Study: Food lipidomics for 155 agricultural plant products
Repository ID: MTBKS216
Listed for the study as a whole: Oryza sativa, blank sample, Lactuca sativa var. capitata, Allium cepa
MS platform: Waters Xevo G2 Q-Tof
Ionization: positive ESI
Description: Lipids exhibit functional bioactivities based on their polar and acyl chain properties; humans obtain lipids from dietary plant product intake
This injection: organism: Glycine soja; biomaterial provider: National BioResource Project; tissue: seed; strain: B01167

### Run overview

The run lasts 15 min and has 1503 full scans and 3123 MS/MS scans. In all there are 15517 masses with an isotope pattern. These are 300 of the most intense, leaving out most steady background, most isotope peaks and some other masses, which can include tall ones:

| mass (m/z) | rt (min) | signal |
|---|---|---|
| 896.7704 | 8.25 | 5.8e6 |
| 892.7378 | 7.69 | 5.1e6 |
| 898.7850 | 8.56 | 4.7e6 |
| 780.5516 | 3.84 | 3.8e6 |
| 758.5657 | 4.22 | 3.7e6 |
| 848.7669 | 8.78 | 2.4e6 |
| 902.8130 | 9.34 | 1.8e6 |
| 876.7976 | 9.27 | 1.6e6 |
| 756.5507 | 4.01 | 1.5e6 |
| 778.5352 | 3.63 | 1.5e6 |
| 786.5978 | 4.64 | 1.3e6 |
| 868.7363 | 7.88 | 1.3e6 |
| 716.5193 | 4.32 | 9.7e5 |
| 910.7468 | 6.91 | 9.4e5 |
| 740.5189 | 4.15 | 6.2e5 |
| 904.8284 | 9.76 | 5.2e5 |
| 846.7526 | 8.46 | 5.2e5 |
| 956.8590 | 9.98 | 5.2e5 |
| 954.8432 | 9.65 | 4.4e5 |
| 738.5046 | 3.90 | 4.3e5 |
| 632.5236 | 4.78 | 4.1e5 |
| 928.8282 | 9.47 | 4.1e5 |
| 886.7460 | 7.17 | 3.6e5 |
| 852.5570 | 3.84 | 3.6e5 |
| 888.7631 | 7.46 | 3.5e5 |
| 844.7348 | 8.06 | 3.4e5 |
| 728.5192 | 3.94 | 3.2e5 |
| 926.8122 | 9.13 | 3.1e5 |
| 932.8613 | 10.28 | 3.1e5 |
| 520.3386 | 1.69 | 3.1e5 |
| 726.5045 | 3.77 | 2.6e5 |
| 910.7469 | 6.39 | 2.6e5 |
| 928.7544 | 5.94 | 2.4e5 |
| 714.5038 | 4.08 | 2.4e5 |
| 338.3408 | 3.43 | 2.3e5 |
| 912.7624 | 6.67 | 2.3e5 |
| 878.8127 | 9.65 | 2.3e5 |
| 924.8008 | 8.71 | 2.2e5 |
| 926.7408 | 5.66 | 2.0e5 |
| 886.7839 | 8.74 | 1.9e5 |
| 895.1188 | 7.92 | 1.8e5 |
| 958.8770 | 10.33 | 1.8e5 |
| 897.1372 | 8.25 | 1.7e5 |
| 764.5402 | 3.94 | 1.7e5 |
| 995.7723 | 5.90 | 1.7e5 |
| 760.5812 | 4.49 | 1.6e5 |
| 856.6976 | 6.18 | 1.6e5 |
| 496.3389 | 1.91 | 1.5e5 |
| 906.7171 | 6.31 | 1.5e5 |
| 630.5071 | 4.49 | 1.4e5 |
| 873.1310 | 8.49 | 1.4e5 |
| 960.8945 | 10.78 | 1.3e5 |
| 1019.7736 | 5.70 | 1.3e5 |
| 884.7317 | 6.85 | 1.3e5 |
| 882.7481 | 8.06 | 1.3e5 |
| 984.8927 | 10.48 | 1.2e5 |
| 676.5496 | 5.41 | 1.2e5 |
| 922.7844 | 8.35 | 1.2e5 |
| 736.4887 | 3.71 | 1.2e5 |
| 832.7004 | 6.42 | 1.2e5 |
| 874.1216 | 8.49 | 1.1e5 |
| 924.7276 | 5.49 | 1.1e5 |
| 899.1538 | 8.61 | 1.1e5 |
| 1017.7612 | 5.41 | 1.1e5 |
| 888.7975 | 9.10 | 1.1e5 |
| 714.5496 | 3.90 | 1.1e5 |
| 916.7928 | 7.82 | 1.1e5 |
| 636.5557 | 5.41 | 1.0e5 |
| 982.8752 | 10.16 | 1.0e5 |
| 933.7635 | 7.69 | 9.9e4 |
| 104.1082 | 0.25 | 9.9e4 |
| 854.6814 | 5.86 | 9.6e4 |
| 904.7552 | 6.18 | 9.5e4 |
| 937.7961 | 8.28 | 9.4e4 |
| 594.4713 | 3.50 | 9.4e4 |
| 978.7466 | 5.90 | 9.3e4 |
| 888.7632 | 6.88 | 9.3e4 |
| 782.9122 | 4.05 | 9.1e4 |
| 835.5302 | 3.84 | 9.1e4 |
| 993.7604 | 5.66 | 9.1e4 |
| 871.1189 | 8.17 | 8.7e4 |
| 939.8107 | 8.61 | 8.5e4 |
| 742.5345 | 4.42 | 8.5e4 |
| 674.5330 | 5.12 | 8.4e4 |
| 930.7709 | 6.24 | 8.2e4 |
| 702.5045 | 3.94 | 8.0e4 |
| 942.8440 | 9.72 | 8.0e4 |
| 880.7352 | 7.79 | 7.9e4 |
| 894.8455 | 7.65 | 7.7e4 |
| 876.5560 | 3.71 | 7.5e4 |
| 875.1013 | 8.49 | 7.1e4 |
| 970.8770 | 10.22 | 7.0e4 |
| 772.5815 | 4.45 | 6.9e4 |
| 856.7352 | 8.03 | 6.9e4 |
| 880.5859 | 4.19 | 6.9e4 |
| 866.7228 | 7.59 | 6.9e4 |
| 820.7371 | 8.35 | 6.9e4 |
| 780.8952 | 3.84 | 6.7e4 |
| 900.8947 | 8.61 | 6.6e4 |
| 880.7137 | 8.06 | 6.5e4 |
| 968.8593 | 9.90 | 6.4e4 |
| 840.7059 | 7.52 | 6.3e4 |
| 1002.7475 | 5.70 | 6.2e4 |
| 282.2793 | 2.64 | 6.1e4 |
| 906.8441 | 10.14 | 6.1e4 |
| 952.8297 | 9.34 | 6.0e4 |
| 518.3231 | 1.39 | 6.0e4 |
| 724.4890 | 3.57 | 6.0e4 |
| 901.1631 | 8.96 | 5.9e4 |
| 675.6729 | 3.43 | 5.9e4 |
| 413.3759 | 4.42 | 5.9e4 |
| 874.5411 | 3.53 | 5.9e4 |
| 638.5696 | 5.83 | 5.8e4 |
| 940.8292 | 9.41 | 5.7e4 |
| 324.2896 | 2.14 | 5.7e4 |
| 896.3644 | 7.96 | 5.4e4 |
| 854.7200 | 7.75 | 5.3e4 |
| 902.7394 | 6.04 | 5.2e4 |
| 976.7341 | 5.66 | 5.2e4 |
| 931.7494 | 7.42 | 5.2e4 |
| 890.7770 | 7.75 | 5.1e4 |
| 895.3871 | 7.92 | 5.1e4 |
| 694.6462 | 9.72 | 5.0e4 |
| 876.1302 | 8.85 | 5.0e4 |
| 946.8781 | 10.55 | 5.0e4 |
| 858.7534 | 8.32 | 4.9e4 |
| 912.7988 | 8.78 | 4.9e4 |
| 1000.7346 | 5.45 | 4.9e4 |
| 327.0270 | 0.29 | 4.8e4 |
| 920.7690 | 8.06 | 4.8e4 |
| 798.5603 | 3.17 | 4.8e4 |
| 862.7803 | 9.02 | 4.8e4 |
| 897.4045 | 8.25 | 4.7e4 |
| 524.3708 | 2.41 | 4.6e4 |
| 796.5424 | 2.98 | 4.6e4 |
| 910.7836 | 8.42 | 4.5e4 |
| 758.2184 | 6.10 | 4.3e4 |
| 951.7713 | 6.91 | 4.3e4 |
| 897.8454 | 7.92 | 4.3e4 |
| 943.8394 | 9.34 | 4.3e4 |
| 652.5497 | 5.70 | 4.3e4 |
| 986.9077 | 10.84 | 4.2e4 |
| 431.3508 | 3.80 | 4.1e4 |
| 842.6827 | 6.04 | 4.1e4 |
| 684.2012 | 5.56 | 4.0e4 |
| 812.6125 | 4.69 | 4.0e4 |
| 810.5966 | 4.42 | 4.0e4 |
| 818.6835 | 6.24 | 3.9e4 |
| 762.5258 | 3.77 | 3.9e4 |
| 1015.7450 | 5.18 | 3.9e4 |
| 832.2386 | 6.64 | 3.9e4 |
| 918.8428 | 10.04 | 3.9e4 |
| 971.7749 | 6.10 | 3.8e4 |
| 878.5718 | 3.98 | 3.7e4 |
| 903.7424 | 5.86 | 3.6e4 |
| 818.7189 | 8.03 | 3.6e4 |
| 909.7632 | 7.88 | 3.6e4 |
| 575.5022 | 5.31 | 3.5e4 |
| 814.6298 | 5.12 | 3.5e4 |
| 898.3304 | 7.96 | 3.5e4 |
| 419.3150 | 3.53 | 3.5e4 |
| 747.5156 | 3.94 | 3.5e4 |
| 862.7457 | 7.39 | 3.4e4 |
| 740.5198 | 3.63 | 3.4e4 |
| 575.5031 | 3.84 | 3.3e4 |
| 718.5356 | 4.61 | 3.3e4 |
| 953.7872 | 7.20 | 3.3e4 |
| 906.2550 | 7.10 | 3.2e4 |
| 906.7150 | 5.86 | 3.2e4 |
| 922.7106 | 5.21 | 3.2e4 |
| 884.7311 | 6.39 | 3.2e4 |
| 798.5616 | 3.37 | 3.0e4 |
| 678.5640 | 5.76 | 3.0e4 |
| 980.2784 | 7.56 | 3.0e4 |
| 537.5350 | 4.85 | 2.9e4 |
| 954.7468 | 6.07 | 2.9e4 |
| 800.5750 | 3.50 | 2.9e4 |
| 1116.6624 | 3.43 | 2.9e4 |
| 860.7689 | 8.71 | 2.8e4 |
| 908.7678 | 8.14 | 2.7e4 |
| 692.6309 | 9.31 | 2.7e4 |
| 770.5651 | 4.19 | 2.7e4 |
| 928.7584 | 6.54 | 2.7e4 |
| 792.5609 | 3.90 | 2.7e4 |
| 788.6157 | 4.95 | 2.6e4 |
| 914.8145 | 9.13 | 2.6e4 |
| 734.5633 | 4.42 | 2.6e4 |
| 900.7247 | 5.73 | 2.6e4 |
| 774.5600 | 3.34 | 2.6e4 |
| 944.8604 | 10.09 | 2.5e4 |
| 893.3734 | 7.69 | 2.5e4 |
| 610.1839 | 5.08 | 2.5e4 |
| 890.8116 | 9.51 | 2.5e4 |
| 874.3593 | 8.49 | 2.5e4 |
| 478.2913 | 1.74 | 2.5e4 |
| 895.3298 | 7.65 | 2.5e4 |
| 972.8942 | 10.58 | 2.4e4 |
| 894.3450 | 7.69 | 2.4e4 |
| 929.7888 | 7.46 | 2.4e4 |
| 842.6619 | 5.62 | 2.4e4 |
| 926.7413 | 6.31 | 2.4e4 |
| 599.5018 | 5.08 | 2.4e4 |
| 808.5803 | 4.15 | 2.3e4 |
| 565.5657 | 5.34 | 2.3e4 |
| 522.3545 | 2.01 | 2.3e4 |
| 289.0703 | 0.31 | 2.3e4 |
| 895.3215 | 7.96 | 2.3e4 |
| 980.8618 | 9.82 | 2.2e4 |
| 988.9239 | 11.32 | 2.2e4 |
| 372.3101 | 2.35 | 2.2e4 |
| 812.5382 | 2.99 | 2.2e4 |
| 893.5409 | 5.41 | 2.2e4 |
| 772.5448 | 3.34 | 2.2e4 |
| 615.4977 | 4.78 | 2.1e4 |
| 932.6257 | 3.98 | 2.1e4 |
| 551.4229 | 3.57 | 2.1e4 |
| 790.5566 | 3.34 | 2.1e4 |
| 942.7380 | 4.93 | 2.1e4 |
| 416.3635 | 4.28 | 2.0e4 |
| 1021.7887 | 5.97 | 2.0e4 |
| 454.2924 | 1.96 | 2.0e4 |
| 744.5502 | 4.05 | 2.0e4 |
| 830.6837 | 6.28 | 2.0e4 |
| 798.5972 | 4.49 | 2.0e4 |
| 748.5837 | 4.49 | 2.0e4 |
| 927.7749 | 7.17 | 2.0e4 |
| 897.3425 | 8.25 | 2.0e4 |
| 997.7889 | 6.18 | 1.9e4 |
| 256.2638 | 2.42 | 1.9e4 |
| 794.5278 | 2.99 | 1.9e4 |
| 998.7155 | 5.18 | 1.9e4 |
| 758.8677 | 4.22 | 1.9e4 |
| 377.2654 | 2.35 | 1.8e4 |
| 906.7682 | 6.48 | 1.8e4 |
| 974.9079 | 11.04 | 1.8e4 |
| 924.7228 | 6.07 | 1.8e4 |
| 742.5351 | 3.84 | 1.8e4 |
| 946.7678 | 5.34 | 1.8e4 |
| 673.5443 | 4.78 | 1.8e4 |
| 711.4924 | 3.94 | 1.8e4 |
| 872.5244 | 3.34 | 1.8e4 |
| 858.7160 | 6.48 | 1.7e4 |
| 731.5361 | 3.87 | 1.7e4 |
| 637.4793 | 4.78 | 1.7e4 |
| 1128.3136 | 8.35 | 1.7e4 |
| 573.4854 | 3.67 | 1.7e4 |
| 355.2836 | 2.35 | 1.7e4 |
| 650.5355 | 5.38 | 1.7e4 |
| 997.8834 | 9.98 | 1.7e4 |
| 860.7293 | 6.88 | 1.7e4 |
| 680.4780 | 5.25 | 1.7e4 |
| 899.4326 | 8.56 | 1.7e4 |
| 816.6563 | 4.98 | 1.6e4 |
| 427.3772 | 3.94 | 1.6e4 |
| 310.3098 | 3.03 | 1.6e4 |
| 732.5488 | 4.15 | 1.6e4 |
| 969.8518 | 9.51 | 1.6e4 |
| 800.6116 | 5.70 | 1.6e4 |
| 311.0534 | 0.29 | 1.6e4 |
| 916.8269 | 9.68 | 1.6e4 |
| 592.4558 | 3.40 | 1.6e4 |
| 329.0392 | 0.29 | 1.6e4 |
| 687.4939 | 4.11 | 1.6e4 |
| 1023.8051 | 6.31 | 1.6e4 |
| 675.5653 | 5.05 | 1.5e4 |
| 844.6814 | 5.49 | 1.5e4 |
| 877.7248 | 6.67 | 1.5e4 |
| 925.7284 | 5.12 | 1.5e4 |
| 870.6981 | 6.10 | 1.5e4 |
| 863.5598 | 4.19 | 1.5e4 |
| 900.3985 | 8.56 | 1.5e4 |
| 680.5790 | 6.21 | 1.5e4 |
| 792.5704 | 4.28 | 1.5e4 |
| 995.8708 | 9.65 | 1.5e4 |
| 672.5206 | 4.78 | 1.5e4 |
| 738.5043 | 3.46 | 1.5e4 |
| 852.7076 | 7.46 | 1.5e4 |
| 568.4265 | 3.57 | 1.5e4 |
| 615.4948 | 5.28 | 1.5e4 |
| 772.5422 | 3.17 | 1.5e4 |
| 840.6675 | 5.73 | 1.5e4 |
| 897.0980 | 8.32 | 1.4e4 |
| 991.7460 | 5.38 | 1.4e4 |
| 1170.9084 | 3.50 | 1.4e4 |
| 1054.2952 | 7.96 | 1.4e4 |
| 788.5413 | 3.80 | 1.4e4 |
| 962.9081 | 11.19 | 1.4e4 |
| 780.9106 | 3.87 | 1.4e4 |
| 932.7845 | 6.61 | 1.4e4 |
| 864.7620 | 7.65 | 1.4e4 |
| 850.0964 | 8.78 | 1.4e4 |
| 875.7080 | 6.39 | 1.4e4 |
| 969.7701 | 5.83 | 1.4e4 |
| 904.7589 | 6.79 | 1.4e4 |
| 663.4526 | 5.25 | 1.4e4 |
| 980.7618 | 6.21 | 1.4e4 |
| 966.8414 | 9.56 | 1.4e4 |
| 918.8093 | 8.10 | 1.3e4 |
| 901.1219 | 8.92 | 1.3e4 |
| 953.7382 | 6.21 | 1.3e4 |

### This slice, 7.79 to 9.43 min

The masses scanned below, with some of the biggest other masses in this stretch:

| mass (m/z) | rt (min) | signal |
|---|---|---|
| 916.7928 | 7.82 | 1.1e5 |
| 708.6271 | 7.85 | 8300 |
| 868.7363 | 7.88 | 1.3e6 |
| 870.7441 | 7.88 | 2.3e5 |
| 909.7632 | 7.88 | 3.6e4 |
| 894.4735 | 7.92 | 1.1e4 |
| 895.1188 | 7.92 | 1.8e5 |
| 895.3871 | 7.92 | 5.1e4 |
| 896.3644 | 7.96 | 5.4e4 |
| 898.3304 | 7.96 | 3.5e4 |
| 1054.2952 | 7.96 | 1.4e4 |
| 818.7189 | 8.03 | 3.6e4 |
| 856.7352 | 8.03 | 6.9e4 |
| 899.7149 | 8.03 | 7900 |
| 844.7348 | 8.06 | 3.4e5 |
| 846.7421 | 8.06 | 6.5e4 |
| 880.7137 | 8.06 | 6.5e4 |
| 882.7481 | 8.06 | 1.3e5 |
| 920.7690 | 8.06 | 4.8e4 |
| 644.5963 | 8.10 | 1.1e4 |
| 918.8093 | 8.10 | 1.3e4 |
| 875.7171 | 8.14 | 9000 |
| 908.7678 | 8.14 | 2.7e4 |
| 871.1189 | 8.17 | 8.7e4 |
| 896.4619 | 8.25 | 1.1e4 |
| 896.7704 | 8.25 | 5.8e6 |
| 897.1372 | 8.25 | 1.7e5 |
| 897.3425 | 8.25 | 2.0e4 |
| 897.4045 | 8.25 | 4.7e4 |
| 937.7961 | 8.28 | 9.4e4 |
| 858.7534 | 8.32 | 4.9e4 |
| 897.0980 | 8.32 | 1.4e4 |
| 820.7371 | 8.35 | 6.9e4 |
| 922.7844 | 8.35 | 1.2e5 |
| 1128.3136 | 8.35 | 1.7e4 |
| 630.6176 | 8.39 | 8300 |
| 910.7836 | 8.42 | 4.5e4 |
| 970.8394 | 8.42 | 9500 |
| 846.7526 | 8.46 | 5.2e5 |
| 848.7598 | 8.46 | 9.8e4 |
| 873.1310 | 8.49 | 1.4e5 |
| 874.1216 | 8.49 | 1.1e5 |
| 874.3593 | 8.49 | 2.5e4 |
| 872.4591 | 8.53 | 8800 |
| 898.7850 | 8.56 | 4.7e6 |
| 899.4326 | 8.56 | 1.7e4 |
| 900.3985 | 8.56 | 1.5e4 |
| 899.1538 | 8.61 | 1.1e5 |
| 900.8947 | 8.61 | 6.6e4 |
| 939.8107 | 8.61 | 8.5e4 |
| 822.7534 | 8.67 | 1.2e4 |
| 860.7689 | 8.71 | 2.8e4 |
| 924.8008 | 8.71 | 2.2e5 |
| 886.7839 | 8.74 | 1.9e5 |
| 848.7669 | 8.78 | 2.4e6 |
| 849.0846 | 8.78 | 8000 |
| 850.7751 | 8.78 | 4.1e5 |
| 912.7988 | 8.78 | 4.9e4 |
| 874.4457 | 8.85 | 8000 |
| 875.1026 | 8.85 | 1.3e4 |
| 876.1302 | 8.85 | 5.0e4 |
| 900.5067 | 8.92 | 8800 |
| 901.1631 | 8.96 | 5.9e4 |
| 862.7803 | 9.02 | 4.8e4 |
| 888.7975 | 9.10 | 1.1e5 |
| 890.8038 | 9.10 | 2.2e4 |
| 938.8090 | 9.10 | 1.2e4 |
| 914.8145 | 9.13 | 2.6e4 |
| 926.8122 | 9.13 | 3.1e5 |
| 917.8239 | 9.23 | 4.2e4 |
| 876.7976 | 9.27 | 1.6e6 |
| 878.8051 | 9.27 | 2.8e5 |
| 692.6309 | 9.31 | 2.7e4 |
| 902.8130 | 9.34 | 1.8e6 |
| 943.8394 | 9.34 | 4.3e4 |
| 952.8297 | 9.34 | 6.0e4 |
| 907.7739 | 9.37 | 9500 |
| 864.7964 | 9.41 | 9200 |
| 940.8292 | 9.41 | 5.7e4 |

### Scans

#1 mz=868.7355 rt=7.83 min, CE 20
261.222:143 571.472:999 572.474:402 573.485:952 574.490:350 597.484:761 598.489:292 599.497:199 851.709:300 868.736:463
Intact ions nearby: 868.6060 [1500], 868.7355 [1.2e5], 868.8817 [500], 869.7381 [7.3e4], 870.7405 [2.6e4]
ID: Ion formula C55H98NO6+; adduct and structure open. Class: Glycerolipids.
Peaks: 868.736: C55H98NO6+ precursor; 851.709: C55H95O6+ loss of NH3; 573.485: C37H65O4+; 571.472: C37H63O4+; 261.222: C18H29O+

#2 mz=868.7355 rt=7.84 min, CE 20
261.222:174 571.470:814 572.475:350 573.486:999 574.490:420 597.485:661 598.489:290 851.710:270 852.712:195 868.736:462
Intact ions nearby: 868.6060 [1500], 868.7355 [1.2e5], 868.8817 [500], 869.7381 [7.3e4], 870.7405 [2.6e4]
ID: Ion formula C55H98NO6+; adduct and structure open.
Peaks: 868.736: C55H98NO6+ precursor; 852.712: C54H94NO6+ loss of CH4; 851.710: C55H95O6+ loss of NH3; 573.486: C37H65O4+; 571.470: C37H63O4+; 261.222: C18H29O+

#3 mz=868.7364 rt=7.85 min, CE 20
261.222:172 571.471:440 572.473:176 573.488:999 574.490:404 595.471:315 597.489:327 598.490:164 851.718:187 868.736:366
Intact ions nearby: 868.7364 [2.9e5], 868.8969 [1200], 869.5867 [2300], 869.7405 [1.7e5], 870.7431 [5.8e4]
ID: Ion formula C55H98NO6+; adduct and structure open. Class: Glycerolipids.
Peaks: 868.736: C55H98NO6+ precursor; 851.718: C55H95O6+ loss of NH3; 598.490: C38H64NO4+; 597.489: C39H65O4+; 595.471: C39H63O4+; 573.488: C37H65O4+; 571.471: C37H63O4+; 261.222: C18H29O+

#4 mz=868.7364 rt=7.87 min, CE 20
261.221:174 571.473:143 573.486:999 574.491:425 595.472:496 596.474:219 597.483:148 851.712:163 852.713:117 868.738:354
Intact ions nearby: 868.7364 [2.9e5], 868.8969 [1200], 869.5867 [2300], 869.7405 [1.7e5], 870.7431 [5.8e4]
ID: Ion formula C55H98NO6+; adduct and structure open. Class: Glycerolipids.
Peaks: 868.738: C55H98NO6+ precursor; 852.713: C54H94NO6+ loss of CH4; 851.712: C55H95O6+ loss of NH3; 595.472: C39H63O4+; 573.486: C37H65O4+; 571.473: C37H63O4+; 261.221: C18H29O+

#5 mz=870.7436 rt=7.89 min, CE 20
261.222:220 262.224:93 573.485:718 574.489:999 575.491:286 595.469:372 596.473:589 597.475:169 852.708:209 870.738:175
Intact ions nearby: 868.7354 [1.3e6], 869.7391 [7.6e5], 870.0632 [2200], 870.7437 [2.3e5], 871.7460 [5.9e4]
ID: Ion formula C55H98NO6+; adduct and structure open. Class: Glycerolipids. The selected precursor is its M+2 isotope peak.

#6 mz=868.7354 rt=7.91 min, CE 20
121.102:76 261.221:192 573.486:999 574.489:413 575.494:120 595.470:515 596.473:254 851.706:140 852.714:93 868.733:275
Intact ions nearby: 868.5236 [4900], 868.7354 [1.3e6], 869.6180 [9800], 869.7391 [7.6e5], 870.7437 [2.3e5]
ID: Ion formula C55H98NO6+; adduct and structure open. Class: Glycerolipids.
Peaks: 868.733: C55H98NO6+ precursor; 852.714: C54H94NO6+ loss of CH4; 595.470: C39H63O4+; 573.486: C37H65O4+; 261.221: C18H29O+; 121.102: C9H13+

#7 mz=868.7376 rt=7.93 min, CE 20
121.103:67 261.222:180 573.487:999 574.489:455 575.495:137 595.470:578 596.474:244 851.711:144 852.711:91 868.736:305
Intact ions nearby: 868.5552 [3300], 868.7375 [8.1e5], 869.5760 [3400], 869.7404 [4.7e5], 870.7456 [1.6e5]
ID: Ion formula C55H98NO6+; adduct and structure open. Class: Glycerolipids.
Peaks: 868.736: C55H98NO6+ precursor; 852.711: C54H94NO6+ loss of CH4; 851.711: C55H95O6+ loss of NH3; 595.470: C39H63O4+; 573.487: C37H65O4+; 261.222: C18H29O+; 121.103: C9H13+

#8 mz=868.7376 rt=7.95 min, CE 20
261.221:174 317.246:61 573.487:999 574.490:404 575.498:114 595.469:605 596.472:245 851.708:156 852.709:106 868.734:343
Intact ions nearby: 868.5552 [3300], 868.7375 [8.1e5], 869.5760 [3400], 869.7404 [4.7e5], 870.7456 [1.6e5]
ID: Ion formula C55H98NO6+; adduct and structure open. Class: Glycerolipids.
Peaks: 868.734: C55H98NO6+ precursor; 852.709: C54H94NO6+ loss of CH4; 573.487: C37H65O4+; 261.221: C18H29O+

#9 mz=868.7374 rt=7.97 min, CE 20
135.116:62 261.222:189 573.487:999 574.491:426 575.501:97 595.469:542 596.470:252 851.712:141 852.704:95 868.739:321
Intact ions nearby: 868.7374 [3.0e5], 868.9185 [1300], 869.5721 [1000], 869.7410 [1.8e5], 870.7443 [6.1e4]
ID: Ion formula C55H98NO6+; adduct and structure open. Class: Glycerolipids.
Peaks: 868.739: C55H98NO6+ precursor; 852.704: C54H94NO6+ loss of CH4; 851.712: C55H95O6+ loss of NH3; 575.501: C37H67O4+; 573.487: C37H65O4+; 261.222: C18H29O+; 135.116: C10H15+

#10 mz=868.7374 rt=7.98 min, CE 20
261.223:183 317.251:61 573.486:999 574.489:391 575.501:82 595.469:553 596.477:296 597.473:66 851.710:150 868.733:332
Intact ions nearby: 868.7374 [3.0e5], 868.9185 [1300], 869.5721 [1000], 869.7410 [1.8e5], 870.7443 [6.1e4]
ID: Ion formula C55H98NO6+; adduct and structure open. Class: Glycerolipids.
Peaks: 868.733: C55H98NO6+ precursor; 851.710: C55H95O6+ loss of NH3; 573.486: C37H65O4+; 317.251: C21H33O2+; 261.223: C18H29O+

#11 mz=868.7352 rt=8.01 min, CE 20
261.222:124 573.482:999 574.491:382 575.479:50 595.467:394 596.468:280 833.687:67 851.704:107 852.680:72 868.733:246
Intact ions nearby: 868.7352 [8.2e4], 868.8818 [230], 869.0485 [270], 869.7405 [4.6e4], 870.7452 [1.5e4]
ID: Ion formula C55H98NO6+; adduct and structure open. Class: Glycerolipids.
Peaks: 868.733: C55H98NO6+ precursor; 596.468: C38H62NO4+; 261.222: C18H29O+

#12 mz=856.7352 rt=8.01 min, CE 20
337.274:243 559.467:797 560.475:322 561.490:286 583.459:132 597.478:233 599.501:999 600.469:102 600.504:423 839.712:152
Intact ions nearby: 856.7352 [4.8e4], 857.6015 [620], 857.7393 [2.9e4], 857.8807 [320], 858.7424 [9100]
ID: Ion formula C54H98NO6+; adduct and structure open. Class: Glycerolipids.
Peaks: 839.712: C54H95O6+ loss of NH3; 600.469: C37H62NO5+; 599.501: C39H67O4+; 561.490: C36H65O4+; 337.274: C21H37O3+

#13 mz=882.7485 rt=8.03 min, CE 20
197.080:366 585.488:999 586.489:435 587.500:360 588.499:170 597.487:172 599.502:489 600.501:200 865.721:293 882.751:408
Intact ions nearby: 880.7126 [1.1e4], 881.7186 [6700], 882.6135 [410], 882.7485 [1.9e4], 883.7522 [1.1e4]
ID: Ion formula C56H100NO6+; adduct and structure open. Class: Glycerolipids.
Peaks: 882.751: C56H100NO6+ precursor; 600.501: C38H66NO4+; 599.502: C39H67O4+; 597.487: C39H65O4+; 588.499: C37H66NO4+; 585.488: C38H65O4+; 197.080: C10H13O4+

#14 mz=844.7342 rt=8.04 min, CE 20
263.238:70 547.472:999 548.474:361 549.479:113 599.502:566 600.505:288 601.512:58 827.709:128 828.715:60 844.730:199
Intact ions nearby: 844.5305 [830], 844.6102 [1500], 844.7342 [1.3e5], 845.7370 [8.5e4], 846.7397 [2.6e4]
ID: Ion formula C53H98NO6+; adduct and structure open. Class: Glycerolipids.
Peaks: 827.709: C53H95O6+ loss of NH3; 600.505: C38H66NO4+; 599.502: C39H67O4+; 547.472: C35H63O4+; 263.238: C18H31O+

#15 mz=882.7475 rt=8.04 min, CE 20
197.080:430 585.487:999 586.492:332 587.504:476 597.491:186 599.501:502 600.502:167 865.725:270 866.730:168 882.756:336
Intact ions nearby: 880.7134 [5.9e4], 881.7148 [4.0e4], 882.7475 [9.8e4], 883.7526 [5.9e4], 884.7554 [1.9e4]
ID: [M+NH4]+ of TG 53:6, C56H96O6 (rule-based lipid annotation).
Peaks: 882.756: C56H100NO6+ precursor; 866.730: C55H96NO6+ loss of CH4; 865.725: C56H97O6+ loss of NH3; 599.501: C39H67O4+; 597.491: C39H65O4+; 587.504: C38H67O4+; 585.487: C38H65O4+

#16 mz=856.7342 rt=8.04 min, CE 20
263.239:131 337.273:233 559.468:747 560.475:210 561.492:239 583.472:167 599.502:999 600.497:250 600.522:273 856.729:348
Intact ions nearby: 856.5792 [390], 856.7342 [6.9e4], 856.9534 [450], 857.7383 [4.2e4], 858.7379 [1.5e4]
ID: Ion formula C54H98NO6+; adduct and structure open. Class: Glycerolipids.
Peaks: 600.522: C35H70NO6+; 600.497: C38H66NO4+; 599.502: C39H67O4+; 583.472: C38H63O4+; 561.492: C36H65O4+; 337.273: C21H37O3+; 263.239: C18H31O+

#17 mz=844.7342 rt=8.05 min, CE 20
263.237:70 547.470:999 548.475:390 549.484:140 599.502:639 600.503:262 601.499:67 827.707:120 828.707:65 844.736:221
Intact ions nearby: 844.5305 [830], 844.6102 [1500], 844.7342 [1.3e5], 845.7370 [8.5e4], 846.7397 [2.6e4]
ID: Ion formula C53H98NO6+; adduct and structure open. Class: Glycerolipids.
Peaks: 844.736: C53H98NO6+ precursor; 828.707: C52H94NO6+ loss of CH4; 600.503: C38H66NO4+; 599.502: C39H67O4+; 547.470: C35H63O4+; 263.237: C18H31O+

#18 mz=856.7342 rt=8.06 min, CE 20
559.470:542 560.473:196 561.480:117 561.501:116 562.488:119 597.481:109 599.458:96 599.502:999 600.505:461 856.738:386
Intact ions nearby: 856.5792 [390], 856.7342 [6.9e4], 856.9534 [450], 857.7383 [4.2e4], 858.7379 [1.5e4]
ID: Ion formula C54H98NO6+; adduct and structure open. Class: Glycerolipids.
Peaks: 856.738: C54H98NO6+ precursor; 599.502: C39H67O4+; 562.488: C35H64NO4+; 559.470: C36H63O4+

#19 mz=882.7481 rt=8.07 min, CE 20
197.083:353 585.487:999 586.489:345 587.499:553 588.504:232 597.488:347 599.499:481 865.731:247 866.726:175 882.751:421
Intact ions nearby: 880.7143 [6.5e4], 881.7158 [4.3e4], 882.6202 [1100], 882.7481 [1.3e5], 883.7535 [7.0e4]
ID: Ion formula C56H100NO6+; adduct and structure open. Class: Glycerolipids.
Peaks: 882.751: C56H100NO6+ precursor; 866.726: C55H96NO6+ loss of CH4; 865.731: C56H97O6+ loss of NH3; 597.488: C39H65O4+; 585.487: C38H65O4+; 197.083: C10H13O4+

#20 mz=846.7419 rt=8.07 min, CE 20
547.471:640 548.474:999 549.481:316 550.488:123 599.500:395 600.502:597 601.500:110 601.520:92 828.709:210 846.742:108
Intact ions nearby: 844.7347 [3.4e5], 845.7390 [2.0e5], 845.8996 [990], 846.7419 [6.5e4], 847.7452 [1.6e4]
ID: Tentative composition C53H98NO6+. Class: Glycerolipids. The selected precursor is its M+2 isotope peak.

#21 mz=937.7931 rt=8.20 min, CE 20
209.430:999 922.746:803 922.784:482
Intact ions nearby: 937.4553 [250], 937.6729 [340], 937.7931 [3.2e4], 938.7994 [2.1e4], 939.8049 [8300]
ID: Ion formula C59H105N2O6+; adduct and structure open. This ion alone may not settle the call. Some main peaks are unassigned, so the spectrum may be mixed.

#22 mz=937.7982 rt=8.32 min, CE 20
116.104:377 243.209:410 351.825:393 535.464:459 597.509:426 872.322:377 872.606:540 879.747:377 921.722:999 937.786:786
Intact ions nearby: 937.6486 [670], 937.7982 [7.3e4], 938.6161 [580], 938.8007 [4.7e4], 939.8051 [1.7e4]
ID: Ion formula C59H105N2O6+; adduct and structure open. This ion alone may not settle the call.

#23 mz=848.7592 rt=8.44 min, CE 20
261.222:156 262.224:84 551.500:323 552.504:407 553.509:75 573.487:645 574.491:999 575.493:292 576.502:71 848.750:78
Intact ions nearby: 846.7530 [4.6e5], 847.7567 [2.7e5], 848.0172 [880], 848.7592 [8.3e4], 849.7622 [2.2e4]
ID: Ion formula C53H100NO6+; adduct and structure open. The selected precursor is its M+2 isotope peak.

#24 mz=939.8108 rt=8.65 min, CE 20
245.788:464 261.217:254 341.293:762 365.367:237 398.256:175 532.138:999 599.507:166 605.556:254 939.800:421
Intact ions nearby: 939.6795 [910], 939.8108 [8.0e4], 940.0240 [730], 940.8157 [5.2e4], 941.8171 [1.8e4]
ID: Ion formula C59H107N2O6+; adduct and structure open. This ion alone may not settle the call.
Peaks: 605.556: C39H73O4+; 398.256: C21H36NO6+; 261.217: C13H29N2O3+

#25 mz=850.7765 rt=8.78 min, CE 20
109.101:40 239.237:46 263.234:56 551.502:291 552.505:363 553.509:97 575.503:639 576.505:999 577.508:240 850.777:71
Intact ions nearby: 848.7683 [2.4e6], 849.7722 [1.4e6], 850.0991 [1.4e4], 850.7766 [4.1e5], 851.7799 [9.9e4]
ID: Ion formula C53H102NO6+; adduct and structure open. Class: Glycerolipids. The selected precursor is its M+2 isotope peak.

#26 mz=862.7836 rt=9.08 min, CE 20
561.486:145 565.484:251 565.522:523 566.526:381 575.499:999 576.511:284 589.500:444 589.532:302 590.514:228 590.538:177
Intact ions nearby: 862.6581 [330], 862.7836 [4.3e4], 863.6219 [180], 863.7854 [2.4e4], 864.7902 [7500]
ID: Ion formula C54H104NO6+; adduct and structure open. A better scan would help confirm this.
Peaks: 590.538: C34H72NO6+; 590.514: C37H68NO4+; 565.522: C36H69O4+; 565.484: C35H65O5+; 561.486: C36H65O4+

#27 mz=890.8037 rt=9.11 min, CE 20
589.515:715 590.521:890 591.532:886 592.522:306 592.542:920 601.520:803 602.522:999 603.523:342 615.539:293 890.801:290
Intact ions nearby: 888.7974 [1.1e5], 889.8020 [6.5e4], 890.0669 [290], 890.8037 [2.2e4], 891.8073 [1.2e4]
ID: Tentative composition C56H106NO6+. The selected precursor is its M+2 isotope peak.

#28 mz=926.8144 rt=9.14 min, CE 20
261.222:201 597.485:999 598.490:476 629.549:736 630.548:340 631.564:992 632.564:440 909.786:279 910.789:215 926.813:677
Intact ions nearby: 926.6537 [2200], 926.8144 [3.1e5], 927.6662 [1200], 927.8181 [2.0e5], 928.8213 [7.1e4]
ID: Ion formula C59H108NO6+; adduct and structure open. Class: Glycerolipids.
Peaks: 926.813: C59H108NO6+ precursor; 910.789: C58H104NO6+ loss of CH4; 631.564: C41H75O4+; 630.548: C40H72NO4+; 629.549: C41H73O4+; 261.222: C18H29O+

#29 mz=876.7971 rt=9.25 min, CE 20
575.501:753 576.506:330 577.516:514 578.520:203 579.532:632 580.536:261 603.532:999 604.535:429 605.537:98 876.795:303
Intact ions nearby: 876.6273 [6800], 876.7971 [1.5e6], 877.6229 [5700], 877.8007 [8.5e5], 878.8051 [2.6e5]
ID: Ion formula C55H106NO6+; adduct and structure open. Class: Glycerolipids.
Peaks: 876.795: C55H106NO6+ precursor; 579.532: C37H71O4+; 575.501: C37H67O4+

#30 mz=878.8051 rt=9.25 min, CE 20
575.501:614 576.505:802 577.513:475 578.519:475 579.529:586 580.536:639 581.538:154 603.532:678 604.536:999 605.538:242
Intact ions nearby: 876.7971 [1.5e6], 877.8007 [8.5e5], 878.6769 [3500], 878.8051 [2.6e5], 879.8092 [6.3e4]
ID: Tentative composition C55H106NO6+. Class: Glycerolipids. The selected precursor is its M+2 isotope peak.

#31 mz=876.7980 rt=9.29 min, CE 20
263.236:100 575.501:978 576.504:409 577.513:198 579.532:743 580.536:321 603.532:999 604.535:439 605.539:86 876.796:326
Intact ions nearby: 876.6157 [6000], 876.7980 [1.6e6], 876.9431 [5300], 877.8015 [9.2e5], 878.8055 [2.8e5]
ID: Ion formula C55H106NO6+; adduct and structure open.
Peaks: 876.796: C55H106NO6+ precursor; 603.532: C39H71O4+; 579.532: C37H71O4+; 575.501: C37H67O4+; 263.236: C18H31O+

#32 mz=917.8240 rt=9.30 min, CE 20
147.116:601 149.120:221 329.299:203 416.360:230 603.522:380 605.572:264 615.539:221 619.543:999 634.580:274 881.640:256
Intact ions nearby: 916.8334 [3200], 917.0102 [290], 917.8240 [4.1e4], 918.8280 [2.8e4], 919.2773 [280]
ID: Ion formula C57H109N2O6+; adduct and structure open. This ion alone may not settle the call.
Peaks: 634.580: C40H76NO4+; 619.543: C38H71N2O4+; 615.539: C40H71O4+; 329.299: C22H37N2+

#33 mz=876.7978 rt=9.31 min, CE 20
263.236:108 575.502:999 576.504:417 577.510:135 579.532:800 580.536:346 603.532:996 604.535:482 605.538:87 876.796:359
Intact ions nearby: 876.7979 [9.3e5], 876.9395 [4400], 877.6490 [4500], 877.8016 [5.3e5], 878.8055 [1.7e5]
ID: Ion formula C55H106NO6+; adduct and structure open. Class: Glycerolipids.
Peaks: 876.796: C55H106NO6+ precursor; 575.502: C37H67O4+; 263.236: C18H31O+

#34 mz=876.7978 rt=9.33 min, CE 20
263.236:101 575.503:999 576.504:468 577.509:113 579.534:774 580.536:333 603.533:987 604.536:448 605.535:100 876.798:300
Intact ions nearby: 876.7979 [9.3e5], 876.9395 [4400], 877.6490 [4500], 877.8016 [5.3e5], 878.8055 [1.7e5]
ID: Ion formula C55H106NO6+; adduct and structure open.
Peaks: 876.798: C55H106NO6+ precursor; 603.533: C39H71O4+; 579.534: C37H71O4+; 575.503: C37H67O4+

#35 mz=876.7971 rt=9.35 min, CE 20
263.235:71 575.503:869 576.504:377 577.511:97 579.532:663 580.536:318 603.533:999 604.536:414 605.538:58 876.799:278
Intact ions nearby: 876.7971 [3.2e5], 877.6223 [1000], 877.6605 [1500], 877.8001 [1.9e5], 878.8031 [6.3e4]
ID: Ion formula C55H106NO6+; adduct and structure open. Class: Glycerolipids.
Peaks: 876.799: C55H106NO6+ precursor; 603.533: C39H71O4+; 575.503: C37H67O4+

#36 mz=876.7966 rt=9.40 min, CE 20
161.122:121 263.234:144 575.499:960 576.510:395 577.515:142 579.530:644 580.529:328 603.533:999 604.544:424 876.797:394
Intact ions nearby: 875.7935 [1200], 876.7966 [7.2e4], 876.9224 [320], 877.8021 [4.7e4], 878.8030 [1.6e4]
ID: Ion formula C55H106NO6+; adduct and structure open. Class: Glycerolipids.
Peaks: 876.797: C55H106NO6+ precursor; 603.533: C39H71O4+; 580.529: C36H70NO4+

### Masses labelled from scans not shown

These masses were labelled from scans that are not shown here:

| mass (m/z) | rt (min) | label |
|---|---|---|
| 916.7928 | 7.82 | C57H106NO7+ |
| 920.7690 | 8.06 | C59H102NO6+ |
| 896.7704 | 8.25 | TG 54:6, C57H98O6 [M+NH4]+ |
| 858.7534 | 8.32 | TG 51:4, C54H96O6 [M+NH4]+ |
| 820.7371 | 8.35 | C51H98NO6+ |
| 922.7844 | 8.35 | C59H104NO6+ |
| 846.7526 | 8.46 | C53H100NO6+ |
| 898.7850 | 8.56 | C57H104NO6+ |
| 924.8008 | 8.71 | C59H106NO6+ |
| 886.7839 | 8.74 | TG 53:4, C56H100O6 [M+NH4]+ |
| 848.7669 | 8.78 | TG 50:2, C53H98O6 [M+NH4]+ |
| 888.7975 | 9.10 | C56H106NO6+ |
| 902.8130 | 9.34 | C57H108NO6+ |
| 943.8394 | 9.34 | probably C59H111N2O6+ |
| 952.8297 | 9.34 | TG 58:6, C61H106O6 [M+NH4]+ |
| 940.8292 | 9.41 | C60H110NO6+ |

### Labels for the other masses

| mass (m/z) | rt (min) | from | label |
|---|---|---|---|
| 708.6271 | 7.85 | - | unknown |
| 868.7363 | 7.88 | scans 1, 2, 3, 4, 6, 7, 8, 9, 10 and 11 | C55H98NO6+ |
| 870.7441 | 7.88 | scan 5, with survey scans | probably an isotope peak of 868.7363 |
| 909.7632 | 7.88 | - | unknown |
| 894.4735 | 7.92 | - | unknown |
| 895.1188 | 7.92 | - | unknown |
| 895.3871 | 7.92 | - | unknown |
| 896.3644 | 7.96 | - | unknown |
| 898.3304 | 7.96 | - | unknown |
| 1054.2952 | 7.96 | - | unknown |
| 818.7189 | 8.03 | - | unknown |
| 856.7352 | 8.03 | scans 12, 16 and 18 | C54H98NO6+ |
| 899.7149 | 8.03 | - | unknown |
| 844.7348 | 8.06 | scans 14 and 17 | C53H98NO6+ |
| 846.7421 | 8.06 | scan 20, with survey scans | probably an isotope peak of 844.7348 |
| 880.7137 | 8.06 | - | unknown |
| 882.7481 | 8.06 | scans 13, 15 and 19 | TG 53:6, C56H96O6 [M+NH4]+ |
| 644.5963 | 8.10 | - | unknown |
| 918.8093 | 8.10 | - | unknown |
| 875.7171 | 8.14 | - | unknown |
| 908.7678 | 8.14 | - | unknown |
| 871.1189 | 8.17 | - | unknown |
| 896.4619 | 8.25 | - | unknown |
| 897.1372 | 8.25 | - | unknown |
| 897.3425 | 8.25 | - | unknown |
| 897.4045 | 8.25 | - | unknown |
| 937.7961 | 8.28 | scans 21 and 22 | probably C59H105N2O6+ (the spectrum may be mixed) |
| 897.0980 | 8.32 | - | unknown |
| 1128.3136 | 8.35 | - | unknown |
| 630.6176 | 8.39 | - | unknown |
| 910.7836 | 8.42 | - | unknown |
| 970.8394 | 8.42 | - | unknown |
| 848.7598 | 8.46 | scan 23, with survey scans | probably an isotope peak of 846.7526 |
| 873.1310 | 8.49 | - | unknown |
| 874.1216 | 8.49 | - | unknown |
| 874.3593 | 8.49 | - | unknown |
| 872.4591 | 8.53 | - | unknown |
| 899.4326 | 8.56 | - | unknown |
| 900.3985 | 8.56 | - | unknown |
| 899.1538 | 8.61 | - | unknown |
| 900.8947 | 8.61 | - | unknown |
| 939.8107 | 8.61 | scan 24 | probably C59H107N2O6+ |
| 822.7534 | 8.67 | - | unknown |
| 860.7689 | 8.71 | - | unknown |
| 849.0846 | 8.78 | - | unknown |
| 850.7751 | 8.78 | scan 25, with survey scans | probably an isotope peak of 848.7669 |
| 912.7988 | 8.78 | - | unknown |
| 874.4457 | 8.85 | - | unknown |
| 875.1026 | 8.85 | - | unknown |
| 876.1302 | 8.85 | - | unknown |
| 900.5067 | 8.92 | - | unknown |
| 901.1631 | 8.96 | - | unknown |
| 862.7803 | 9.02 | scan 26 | probably C54H104NO6+ |
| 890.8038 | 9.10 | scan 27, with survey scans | probably an isotope peak of 888.7975 |
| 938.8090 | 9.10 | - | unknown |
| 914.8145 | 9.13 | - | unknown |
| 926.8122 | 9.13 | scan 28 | C59H108NO6+ |
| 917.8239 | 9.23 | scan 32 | probably C57H109N2O6+ |
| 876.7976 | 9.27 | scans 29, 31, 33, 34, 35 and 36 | C55H106NO6+ |
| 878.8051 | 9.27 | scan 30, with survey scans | probably an isotope peak of 876.7976 |
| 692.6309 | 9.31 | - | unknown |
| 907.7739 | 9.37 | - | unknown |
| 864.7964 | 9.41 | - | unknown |